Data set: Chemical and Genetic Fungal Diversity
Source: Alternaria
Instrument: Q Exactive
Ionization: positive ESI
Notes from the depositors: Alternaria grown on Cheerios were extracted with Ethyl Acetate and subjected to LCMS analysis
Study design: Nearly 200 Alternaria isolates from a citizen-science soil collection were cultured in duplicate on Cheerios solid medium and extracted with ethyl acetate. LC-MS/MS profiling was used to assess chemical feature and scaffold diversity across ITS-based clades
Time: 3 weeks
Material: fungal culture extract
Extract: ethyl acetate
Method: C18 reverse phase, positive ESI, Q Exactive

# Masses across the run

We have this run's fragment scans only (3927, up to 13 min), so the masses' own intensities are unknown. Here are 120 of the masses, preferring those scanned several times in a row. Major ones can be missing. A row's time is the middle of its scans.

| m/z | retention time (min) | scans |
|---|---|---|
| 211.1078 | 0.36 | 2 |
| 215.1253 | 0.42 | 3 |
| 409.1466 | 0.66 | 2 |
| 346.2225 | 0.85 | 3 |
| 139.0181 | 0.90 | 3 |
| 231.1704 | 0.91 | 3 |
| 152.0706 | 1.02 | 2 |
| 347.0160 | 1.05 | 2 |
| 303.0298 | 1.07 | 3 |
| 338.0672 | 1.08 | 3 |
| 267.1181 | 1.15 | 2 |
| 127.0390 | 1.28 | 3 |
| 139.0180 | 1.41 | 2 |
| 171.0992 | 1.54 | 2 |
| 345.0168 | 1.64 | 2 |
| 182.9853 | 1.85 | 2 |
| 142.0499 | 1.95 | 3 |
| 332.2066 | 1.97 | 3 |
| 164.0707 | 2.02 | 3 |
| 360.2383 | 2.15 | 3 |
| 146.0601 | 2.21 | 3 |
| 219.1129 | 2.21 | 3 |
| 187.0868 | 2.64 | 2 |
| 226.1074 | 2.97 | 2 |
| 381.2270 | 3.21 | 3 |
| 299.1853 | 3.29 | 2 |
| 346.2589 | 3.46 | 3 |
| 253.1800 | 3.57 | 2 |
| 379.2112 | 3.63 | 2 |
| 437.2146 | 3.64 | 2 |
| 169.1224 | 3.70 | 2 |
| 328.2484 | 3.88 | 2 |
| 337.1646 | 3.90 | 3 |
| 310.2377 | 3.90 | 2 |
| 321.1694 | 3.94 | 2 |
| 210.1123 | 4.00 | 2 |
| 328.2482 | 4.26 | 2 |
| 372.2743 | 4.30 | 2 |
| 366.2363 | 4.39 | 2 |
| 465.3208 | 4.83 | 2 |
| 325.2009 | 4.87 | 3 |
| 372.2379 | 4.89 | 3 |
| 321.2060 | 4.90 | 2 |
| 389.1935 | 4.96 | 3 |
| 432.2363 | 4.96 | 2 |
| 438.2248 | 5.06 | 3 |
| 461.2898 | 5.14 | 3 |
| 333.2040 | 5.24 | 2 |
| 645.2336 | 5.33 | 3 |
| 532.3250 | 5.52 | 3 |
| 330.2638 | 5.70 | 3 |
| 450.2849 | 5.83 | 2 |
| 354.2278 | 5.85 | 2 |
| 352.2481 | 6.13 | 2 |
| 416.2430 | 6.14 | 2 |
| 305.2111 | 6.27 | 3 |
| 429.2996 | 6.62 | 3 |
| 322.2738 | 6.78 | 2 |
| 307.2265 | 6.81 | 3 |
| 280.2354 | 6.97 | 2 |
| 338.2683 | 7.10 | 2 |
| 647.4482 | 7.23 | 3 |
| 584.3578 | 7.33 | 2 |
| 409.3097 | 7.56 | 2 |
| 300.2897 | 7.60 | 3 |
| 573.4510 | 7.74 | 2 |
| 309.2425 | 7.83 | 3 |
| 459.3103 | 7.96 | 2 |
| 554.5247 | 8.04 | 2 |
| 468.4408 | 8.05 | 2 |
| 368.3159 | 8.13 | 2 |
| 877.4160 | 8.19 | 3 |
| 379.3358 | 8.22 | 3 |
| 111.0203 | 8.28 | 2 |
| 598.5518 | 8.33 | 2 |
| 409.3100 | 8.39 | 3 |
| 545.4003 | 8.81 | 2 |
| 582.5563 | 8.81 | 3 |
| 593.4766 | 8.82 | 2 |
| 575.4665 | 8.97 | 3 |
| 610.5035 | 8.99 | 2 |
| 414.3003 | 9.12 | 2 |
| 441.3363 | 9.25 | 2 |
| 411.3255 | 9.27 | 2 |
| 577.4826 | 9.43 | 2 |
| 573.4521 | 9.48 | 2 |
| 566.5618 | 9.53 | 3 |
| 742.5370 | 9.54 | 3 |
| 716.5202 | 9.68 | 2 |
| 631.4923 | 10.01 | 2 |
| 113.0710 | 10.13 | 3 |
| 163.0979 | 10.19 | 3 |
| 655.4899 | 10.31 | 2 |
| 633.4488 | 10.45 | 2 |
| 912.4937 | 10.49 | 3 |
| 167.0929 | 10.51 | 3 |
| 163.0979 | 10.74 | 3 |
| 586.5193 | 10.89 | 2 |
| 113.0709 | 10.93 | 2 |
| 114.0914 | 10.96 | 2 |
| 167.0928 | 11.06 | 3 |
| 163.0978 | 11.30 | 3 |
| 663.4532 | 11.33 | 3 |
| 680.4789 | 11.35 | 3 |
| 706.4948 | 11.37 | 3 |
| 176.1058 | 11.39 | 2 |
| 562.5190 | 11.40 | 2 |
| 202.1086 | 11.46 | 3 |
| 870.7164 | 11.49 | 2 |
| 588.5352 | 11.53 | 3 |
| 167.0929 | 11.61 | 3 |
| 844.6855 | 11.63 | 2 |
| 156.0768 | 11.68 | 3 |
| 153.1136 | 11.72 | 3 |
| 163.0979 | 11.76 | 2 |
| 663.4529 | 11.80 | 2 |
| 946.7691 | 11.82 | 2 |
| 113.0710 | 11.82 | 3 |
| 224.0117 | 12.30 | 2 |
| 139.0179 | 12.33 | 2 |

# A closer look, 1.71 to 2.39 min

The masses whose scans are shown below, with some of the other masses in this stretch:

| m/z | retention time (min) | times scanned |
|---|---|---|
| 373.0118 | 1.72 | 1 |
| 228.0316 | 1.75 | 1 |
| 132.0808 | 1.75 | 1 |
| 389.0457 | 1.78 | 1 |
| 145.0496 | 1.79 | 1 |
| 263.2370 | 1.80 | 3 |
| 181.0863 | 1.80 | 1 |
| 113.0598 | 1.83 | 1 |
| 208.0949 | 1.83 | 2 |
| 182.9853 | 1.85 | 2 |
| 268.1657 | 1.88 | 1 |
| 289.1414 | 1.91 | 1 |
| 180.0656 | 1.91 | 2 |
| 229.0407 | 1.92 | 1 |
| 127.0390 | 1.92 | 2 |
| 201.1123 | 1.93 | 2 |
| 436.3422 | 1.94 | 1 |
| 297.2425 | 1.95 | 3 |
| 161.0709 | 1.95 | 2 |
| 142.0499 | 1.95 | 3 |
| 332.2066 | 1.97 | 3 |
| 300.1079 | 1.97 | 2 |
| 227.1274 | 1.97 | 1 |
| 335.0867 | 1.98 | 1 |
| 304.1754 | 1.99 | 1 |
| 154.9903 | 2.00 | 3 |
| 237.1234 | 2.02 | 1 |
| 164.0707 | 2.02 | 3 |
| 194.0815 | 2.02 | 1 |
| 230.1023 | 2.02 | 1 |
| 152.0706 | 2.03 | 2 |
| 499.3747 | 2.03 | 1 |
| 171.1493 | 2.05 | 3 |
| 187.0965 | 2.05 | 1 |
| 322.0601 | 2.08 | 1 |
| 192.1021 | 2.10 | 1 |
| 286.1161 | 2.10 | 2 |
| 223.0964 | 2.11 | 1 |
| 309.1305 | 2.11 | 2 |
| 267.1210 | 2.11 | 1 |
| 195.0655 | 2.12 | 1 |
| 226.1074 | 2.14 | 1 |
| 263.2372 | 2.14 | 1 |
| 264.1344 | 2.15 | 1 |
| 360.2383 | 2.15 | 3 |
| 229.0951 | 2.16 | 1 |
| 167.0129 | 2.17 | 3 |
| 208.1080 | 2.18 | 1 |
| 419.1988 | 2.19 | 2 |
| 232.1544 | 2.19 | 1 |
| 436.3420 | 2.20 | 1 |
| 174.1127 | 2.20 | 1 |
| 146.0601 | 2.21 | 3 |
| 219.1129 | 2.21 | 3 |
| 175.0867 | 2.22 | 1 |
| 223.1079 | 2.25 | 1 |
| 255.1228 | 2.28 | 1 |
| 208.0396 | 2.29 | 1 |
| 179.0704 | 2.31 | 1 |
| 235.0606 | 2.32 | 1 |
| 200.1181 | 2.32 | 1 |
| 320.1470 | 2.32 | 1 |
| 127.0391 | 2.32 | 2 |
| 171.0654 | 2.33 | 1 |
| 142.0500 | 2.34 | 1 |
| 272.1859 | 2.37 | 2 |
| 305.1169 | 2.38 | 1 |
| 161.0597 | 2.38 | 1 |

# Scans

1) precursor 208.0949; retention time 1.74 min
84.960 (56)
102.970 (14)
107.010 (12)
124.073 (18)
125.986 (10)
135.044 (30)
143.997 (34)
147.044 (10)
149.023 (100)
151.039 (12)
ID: Ion formula probably C9H15NNaO3+. Another ion of the same compound would help confirm this. Much of the strong signal is not assigned to this ion.

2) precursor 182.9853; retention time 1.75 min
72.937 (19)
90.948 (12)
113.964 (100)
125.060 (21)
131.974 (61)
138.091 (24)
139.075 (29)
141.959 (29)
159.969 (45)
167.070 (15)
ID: Reads as iron adduct ion (FeC5H7N2O2+). Estimated probability 0.94.

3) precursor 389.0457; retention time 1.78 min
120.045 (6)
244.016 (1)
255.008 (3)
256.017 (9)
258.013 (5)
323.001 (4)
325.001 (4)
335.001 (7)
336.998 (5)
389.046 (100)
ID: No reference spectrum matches. Formula: undetermined.

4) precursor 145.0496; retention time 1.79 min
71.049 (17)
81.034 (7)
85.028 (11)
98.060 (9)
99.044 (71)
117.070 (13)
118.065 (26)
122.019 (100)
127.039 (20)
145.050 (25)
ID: The ion is C6H9O4+.

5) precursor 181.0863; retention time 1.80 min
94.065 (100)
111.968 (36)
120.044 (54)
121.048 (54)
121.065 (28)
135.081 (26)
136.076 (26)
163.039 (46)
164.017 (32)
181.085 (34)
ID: Ion formula probably C10H13O3+. Much of the strong signal is not assigned to this ion.

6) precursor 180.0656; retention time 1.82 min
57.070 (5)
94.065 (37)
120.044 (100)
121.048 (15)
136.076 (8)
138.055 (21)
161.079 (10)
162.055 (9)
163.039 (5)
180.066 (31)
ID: Tentatively 4-Acetamidobenzoic acid, CC(=O)Nc1ccc(C(=O)O)cc1 or a related isomer (C9H9NO3, [M+H]+). Estimated probability 0.60.
Fragment ions:
- 94.065 = C6H8N+ (loss of C3H2O3)
- 120.044 = C7H6NO+ (loss of C2H4O2)
- 136.076 = C8H10NO+ (loss of CO2)
- 138.055 = C7H8NO2+ (loss of C2H2O)
- 162.055 = C9H8NO2+ (loss of H2O)
- 163.039 = C9H7O3+ (loss of NH3)
- 180.066 = C9H10NO3+ precursor
Ranked candidates for C9H9NO3 [M+H]+:
- 4-Acetamidobenzoic acid, CC(=O)Nc1ccc(C(=O)O)cc1, p=47%
- something else, p=53%

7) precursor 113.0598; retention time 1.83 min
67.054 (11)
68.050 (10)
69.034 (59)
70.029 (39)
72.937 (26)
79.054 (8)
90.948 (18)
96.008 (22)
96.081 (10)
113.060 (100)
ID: The ion is C6H9O2+.

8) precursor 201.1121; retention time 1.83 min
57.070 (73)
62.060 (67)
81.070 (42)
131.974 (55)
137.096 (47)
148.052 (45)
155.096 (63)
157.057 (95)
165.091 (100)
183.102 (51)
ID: C10H17O4+; most likely C10H16O4 as [M+H]+. No structure assigned.

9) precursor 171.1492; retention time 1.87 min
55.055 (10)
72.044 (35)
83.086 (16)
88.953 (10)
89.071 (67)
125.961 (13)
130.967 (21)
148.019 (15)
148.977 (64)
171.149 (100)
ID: C9H19N2O+; most likely C9H18N2O as [M+H]+. No structure assigned.

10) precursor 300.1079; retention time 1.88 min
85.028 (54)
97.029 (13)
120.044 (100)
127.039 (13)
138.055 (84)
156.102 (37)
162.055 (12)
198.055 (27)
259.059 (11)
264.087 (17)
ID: Tentatively O=C(O)c1ccccc1NC1OC(CO)C(O)C(O)C1O or a related isomer (C13H17NO7, [M+H]+). Estimated probability 0.52.
Fragment ions:
- 85.028 = C4H5O2+
- 97.029 = C5H5O2+
- 120.044 = C7H6NO+ (loss of C6H12O6)
- 127.039 = C6H7O3+ (loss of C7H11NO4)
- 138.055 = C7H8NO2+ (loss of C6H10O5)
- 156.102 = C8H14NO2+ (loss of C5H4O5)
- 162.055 = C9H8NO2+ (loss of C4H10O5)
- 198.055 = C12H8NO2+
- 264.087 = C13H14NO5+ (loss of 2 H2O)
Ranked candidates for C13H17NO7 [M+H]+:
- O=C(O)c1ccccc1NC1OC(CO)C(O)C(O)C1O, p=35%
- anthraniloyl-O-glucose, Nc1ccccc1C(=O)OC1OC(CO)C(O)C(O)C1O, p=6%
- 2-[(3,4,5,6-tetrahydroxy-2-oxohexyl)amino]benzoic acid, O=C(O)c1ccccc1NCC(=O)C(O)C(O)C(O)CO, p=4%
- something else, p=55%

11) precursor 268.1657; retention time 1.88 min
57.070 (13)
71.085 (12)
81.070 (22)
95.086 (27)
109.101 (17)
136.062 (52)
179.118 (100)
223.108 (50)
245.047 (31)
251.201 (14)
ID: Ion formula probably C13H22N3O3+. Estimated probability 0.68.
Fragment ions:
- 57.070 = C4H9+
- 71.085 = C5H11+ (loss of C8H11N3O3)
- 81.070 = C6H9+ (loss of C7H13N3O3)
- 95.086 = C7H11+ (loss of C6H11N3O3)
- 109.101 = C8H13+ (loss of C5H9N3O3)
- 179.118 = C10H15N2O+ (loss of C3H7NO2)
- 223.108 = C11H15N2O3+ (loss of C2H7N)

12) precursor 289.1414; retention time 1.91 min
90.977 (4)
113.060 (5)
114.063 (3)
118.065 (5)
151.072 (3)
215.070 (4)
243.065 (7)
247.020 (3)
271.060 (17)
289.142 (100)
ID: Ion formula probably C15H22NaO4+. Another ion of the same compound would help confirm this.

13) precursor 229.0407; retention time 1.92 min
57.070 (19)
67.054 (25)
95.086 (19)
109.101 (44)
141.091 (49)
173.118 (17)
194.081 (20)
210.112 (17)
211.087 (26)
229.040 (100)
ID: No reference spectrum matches. Formula: undetermined.

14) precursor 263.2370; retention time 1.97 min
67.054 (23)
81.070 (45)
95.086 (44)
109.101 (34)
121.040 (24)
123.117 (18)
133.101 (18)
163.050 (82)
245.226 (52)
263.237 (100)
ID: The ion is C18H31O+. Estimated probability 1.00. Class: Fatty Acyls.
Fragment ions:
- 67.054 = C5H7+ (loss of C13H24O)
- 81.070 = C6H9+ (loss of C12H22O)
- 95.086 = C7H11+ (loss of C11H20O)
- 109.101 = C8H13+ (loss of C10H18O)
- 123.117 = C9H15+ (loss of C9H16O)
- 245.226 = C18H29+ (loss of H2O)
- 263.237 = C18H31O+ precursor

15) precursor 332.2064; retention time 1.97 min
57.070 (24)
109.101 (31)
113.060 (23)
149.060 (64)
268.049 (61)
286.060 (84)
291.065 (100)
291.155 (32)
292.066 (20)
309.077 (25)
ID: Ion formula probably C16H30NO6+. This scan alone may not settle the call. Much of the strong signal is not assigned to this ion.

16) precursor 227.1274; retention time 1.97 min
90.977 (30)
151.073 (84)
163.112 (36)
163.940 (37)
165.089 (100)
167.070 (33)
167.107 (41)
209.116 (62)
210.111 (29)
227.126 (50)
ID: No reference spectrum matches. Formula: undetermined. Neutral losses: H2O to 209.116, C2H4O2 to 167.107, CH2O2 + H2O to 163.112. By mass alone: 167.070 C9H11O3+, 163.112 C11H15O+.

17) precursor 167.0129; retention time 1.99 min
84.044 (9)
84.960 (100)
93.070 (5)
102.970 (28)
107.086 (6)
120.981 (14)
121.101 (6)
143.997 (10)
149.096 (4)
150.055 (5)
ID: Likely inorganic or metal-containing ion. Estimated probability 0.80.

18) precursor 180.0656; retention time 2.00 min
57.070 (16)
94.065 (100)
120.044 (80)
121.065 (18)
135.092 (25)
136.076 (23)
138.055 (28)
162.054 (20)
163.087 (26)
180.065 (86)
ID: Tentatively 4-Acetamidobenzoic acid, CC(=O)Nc1ccc(C(=O)O)cc1 or a related isomer (C9H9NO3, [M+H]+). Estimated probability 0.62.
Fragment ions:
- 94.065 = C6H8N+ (loss of C3H2O3)
- 120.044 = C7H6NO+ (loss of C2H4O2)
- 121.065 = C8H9O+ (loss of CHNO2)
- 136.076 = C8H10NO+ (loss of CO2)
- 138.055 = C7H8NO2+ (loss of C2H2O)
- 162.054 = C9H8NO2+ (loss of H2O)
- 180.065 = C9H10NO3+ precursor
Ranked candidates for C9H9NO3 [M+H]+:
- 4-Acetamidobenzoic acid, CC(=O)Nc1ccc(C(=O)O)cc1, p=49%
- something else, p=51%

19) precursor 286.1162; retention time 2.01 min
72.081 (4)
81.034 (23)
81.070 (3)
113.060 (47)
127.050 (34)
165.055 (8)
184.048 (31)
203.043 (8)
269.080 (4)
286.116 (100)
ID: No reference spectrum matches. Formula: undetermined. By mass alone: 127.050 C5H7N2O2+, 113.060 C6H9O2+, 81.070 C6H9+, 81.034 C5H5O+, 72.081 C4H10N+.

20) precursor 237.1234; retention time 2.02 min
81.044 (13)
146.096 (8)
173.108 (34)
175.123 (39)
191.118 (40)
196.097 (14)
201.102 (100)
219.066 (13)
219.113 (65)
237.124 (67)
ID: C12H17N2O3+; most likely C12H16N2O3 as [M+H]+. No structure assigned. Estimated probability 0.74.
Fragment ions:
- 146.096 = C10H12N+ (loss of C2H5NO3)
- 173.108 = C11H13N2+ (loss of CH2O2 + H2O)
- 175.123 = C11H15N2+ (loss of CH2O3)
- 191.118 = C11H15N2O+ (loss of CH2O2)
- 196.097 = C10H14NO3+ (loss of C2H3N)
- 201.102 = C12H13N2O+ (loss of 2 H2O)
- 219.113 = C12H15N2O2+ (loss of H2O)
- 237.124 = C12H17N2O3+ precursor

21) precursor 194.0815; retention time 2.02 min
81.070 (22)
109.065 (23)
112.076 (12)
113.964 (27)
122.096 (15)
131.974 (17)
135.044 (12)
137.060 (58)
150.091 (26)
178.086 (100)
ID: The ion is C10H12NO3+. Estimated probability 0.96.
Fragment ions:
- 81.070 = C6H9+ (loss of C4H3NO3)
- 109.065 = C7H9O+ (loss of C3H3NO2)
- 112.076 = C6H10NO+ (loss of C4H2O2)
- 122.096 = C8H12N+ (loss of C2O3)
- 135.044 = C8H7O2+ (loss of C2H5NO)
- 137.060 = C8H9O2+ (loss of C2H3NO)
- 150.091 = C9H12NO+ (loss of CO2)

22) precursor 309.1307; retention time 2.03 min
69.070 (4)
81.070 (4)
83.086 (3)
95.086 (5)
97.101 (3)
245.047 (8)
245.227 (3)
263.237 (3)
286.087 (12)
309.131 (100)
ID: C14H22NaO6+; most likely C14H22O6 as [M+Na]+. No structure assigned. This scan alone may not settle the call. Estimated probability 0.86.
Fragment ions:
- 69.070 = C5H9+
- 81.070 = C6H9+
- 83.086 = C6H11+
- 95.086 = C7H11+
- 97.101 = C7H13+
- 309.131 = C14H22NaO6+ precursor

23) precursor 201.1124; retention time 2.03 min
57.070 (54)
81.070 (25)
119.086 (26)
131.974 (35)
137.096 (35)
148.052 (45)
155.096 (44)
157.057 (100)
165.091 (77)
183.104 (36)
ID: C10H17O4+; most likely C10H16O4 as [M+H]+. No structure assigned.

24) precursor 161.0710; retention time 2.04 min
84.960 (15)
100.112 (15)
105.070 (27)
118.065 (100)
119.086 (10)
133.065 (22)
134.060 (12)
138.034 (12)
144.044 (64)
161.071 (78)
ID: C9H9N2O+; most likely C9H8N2O as [M+H]+. No structure assigned. Estimated probability 0.96.
Fragment ions:
- 105.070 = C8H9+ (loss of CN2O)
- 118.065 = C8H8N+ (loss of HNCO)
- 134.060 = C8H8NO+ (loss of HCN)
- 144.044 = C9H6NO+ (loss of NH3)
- 161.071 = C9H9N2O+ precursor

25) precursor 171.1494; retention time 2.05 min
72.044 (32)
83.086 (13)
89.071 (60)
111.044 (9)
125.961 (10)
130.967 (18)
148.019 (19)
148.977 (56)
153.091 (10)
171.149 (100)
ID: Tentatively 3-Cyclohexyl-1,1-dimethylurea, CN(C)C(=O)NC1CCCCC1 or a related isomer (C9H18N2O, [M+H]+).

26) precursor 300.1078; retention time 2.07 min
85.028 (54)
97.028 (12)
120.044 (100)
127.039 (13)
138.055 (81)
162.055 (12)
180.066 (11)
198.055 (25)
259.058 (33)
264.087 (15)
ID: Tentatively O=C(O)c1ccccc1NC1OC(CO)C(O)C(O)C1O or a related isomer (C13H17NO7, [M+H]+). Estimated probability 0.52.
Fragment ions:
- 85.028 = C4H5O2+
- 97.028 = C5H5O2+
- 120.044 = C7H6NO+ (loss of C6H12O6)
- 127.039 = C6H7O3+ (loss of C7H11NO4)
- 138.055 = C7H8NO2+ (loss of C6H10O5)
- 162.055 = C9H8NO2+ (loss of C4H10O5)
- 180.066 = C9H10NO3+ (loss of C4H8O4)
- 198.055 = C12H8NO2+
- 264.087 = C13H14NO5+ (loss of 2 H2O)
Ranked candidates for C13H17NO7 [M+H]+:
- O=C(O)c1ccccc1NC1OC(CO)C(O)C(O)C1O, p=35%
- anthraniloyl-O-glucose, Nc1ccccc1C(=O)OC1OC(CO)C(O)C(O)C1O, p=6%
- 2-[(3,4,5,6-tetrahydroxy-2-oxohexyl)amino]benzoic acid, O=C(O)c1ccccc1NCC(=O)C(O)C(O)C(O)CO, p=4%
- something else, p=55%

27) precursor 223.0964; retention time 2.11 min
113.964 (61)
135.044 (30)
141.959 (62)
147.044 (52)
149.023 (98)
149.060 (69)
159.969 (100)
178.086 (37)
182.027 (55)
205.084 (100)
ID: C12H15O4+; most likely C12H14O4 as [M+H]+. No structure assigned.

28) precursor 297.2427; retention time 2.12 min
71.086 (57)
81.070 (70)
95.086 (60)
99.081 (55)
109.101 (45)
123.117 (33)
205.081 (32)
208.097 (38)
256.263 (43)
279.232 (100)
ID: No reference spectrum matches. Formula: undetermined. Neutral losses: H2O to 279.232. By mass alone: 123.117 C9H15+, 109.101 C8H13+, 99.081 C6H11O+, 95.086 C7H11+, 81.070 C6H9+, 71.086 C5H11+.

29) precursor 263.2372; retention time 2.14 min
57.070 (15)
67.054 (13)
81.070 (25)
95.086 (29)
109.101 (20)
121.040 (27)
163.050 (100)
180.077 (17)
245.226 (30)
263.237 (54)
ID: The ion is C18H31O+. This scan alone may not settle the call. Estimated probability 0.98.
Fragment ions:
- 57.070 = C4H9+
- 67.054 = C5H7+ (loss of C13H24O)
- 81.070 = C6H9+ (loss of C12H22O)
- 95.086 = C7H11+ (loss of C11H20O)
- 109.101 = C8H13+ (loss of C10H18O)
- 245.226 = C18H29+ (loss of H2O)
- 263.237 = C18H31O+ precursor

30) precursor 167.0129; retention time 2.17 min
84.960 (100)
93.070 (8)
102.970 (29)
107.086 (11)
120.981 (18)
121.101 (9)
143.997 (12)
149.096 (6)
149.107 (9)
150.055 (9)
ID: Likely inorganic or metal-containing ion. Estimated probability 0.80.

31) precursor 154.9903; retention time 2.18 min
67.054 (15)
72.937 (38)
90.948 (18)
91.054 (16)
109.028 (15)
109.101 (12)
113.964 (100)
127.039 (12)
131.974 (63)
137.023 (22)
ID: Reads as iron adduct ion (FeC4H7N2O+). Estimated probability 0.93.

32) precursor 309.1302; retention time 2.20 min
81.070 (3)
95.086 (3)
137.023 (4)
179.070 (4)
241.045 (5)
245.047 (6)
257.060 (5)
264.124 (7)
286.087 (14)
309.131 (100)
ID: Ion formula probably C14H22NaO6+. This scan alone may not settle the call.

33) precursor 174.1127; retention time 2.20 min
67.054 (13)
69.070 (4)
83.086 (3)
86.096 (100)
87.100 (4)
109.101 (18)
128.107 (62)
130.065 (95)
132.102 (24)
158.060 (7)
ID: Tentatively N-acetyl-l-leucine, CC(=O)NC(CC(C)C)C(=O)O or a related isomer (C8H15NO3, [M+H]+). Estimated probability 0.60. Class: Carboxylic acids and derivatives.
Fragment ions:
- 67.054 = C5H7+ (loss of C3H9NO3)
- 86.096 = C5H12N+ (loss of C3H4O3)
- 128.107 = C7H14NO+ (loss of CH2O2)
- 132.102 = C6H14NO2+ (loss of C2H2O)

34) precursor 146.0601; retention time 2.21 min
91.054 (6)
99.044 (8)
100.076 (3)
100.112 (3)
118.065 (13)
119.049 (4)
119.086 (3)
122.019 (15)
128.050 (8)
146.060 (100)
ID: The ion is C9H8NO+.

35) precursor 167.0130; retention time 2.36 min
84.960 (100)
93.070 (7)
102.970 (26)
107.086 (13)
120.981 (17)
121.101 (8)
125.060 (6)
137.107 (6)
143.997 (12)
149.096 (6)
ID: Likely inorganic or metal-containing ion. This scan alone may not settle the call. Estimated probability 0.78.

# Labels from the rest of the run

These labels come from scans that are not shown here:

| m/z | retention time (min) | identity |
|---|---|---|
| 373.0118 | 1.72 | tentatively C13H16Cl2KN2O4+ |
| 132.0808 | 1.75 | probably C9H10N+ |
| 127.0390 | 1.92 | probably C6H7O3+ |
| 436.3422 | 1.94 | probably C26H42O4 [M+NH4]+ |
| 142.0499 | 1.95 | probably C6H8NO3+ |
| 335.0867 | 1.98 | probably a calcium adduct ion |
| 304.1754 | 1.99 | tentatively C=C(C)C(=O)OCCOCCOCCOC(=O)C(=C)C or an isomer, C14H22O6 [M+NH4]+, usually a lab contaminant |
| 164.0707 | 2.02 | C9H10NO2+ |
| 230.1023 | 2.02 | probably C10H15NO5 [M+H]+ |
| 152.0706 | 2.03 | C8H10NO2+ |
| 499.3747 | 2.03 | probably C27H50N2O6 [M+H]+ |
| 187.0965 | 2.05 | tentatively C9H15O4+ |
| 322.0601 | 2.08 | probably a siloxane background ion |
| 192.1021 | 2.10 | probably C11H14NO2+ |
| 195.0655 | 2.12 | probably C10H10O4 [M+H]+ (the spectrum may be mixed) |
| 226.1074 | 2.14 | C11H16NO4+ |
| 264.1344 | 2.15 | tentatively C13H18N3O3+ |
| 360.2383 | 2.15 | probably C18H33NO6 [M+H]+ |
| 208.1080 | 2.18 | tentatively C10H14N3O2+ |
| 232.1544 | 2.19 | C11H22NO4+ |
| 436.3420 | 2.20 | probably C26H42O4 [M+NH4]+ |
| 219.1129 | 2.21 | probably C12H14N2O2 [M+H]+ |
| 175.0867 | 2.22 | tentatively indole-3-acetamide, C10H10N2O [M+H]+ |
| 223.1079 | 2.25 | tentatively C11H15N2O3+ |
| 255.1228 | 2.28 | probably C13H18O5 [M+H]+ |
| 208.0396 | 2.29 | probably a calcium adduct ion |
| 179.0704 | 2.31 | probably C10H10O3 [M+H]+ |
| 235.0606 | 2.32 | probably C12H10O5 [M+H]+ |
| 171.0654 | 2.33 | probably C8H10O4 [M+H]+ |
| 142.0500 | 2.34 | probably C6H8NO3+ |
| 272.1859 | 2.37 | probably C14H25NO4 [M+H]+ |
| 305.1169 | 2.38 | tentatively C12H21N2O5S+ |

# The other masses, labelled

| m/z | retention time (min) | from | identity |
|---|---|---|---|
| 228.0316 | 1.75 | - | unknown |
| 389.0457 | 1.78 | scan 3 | unknown |
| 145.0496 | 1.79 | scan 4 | probably C6H9O4+ |
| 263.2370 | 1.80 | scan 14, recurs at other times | C18H31O+ (perhaps background, or a peak's tail) |
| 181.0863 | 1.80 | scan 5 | tentatively C10H13O3+ (the spectrum may be mixed) |
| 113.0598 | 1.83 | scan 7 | probably C6H9O2+ |
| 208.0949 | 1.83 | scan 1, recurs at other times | tentatively C9H15NNaO3+ (the spectrum may be mixed) (perhaps background, or a peak's tail) |
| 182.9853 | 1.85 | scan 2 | probably an iron adduct ion |
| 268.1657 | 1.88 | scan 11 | tentatively C13H22N3O3+ |
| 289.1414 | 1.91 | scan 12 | tentatively C15H22NaO4+ |
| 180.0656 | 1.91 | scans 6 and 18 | tentatively 4-Acetamidobenzoic acid or an isomer, C9H9NO3 [M+H]+ |
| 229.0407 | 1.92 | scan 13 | unknown |
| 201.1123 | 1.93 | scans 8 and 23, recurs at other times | probably C10H16O4 [M+H]+ (perhaps background, or a peak's tail) |
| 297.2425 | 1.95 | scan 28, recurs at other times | unknown (perhaps background, or a peak's tail) |
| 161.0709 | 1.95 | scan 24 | probably C9H8N2O [M+H]+ |
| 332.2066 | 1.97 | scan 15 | tentatively C16H30NO6+ (the spectrum may be mixed) |
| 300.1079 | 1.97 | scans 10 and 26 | tentatively O=C(O)c1ccccc1NC1OC(CO)C(O)C(O)C1O or an isomer, C13H17NO7 [M+H]+ |
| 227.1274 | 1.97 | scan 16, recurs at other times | unknown (perhaps background, or a peak's tail) |
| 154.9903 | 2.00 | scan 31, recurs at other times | probably an iron adduct ion (perhaps background, or a peak's tail) |
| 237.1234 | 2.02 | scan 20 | probably C12H16N2O3 [M+H]+ |
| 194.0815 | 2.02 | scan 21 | C10H12NO3+ |
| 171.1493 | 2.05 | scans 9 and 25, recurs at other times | tentatively 3-Cyclohexyl-1,1-dimethylurea or an isomer, C9H18N2O [M+H]+ (perhaps background, or a peak's tail) |
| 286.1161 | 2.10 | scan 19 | unknown |
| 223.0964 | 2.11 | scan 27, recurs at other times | probably C12H14O4 [M+H]+ (perhaps background, or a peak's tail) |
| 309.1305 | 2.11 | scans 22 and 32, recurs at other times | probably C14H22O6 [M+Na]+ (perhaps background, or a peak's tail) |
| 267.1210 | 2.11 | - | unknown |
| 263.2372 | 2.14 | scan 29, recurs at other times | probably C18H31O+ (perhaps background, or a peak's tail) |
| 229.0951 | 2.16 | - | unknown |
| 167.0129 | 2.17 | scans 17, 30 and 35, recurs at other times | probably an inorganic or metal-containing ion (perhaps background, or a peak's tail) |
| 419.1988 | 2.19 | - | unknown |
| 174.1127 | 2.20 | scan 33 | tentatively N-acetyl-l-leucine or an isomer, C8H15NO3 [M+H]+ |
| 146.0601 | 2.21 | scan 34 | probably C9H8NO+ |
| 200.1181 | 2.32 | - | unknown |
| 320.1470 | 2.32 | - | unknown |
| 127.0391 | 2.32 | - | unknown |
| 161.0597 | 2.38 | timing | probably [M+H-H2O]+ of the molecule that gives 179.0704 (C10H10O3) |

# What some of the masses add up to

- At 2.31 min, 2 masses probably come from one molecule, C10H10O3: 179.0704 [M+H]+ and 161.0597 [M+H-H2O]+.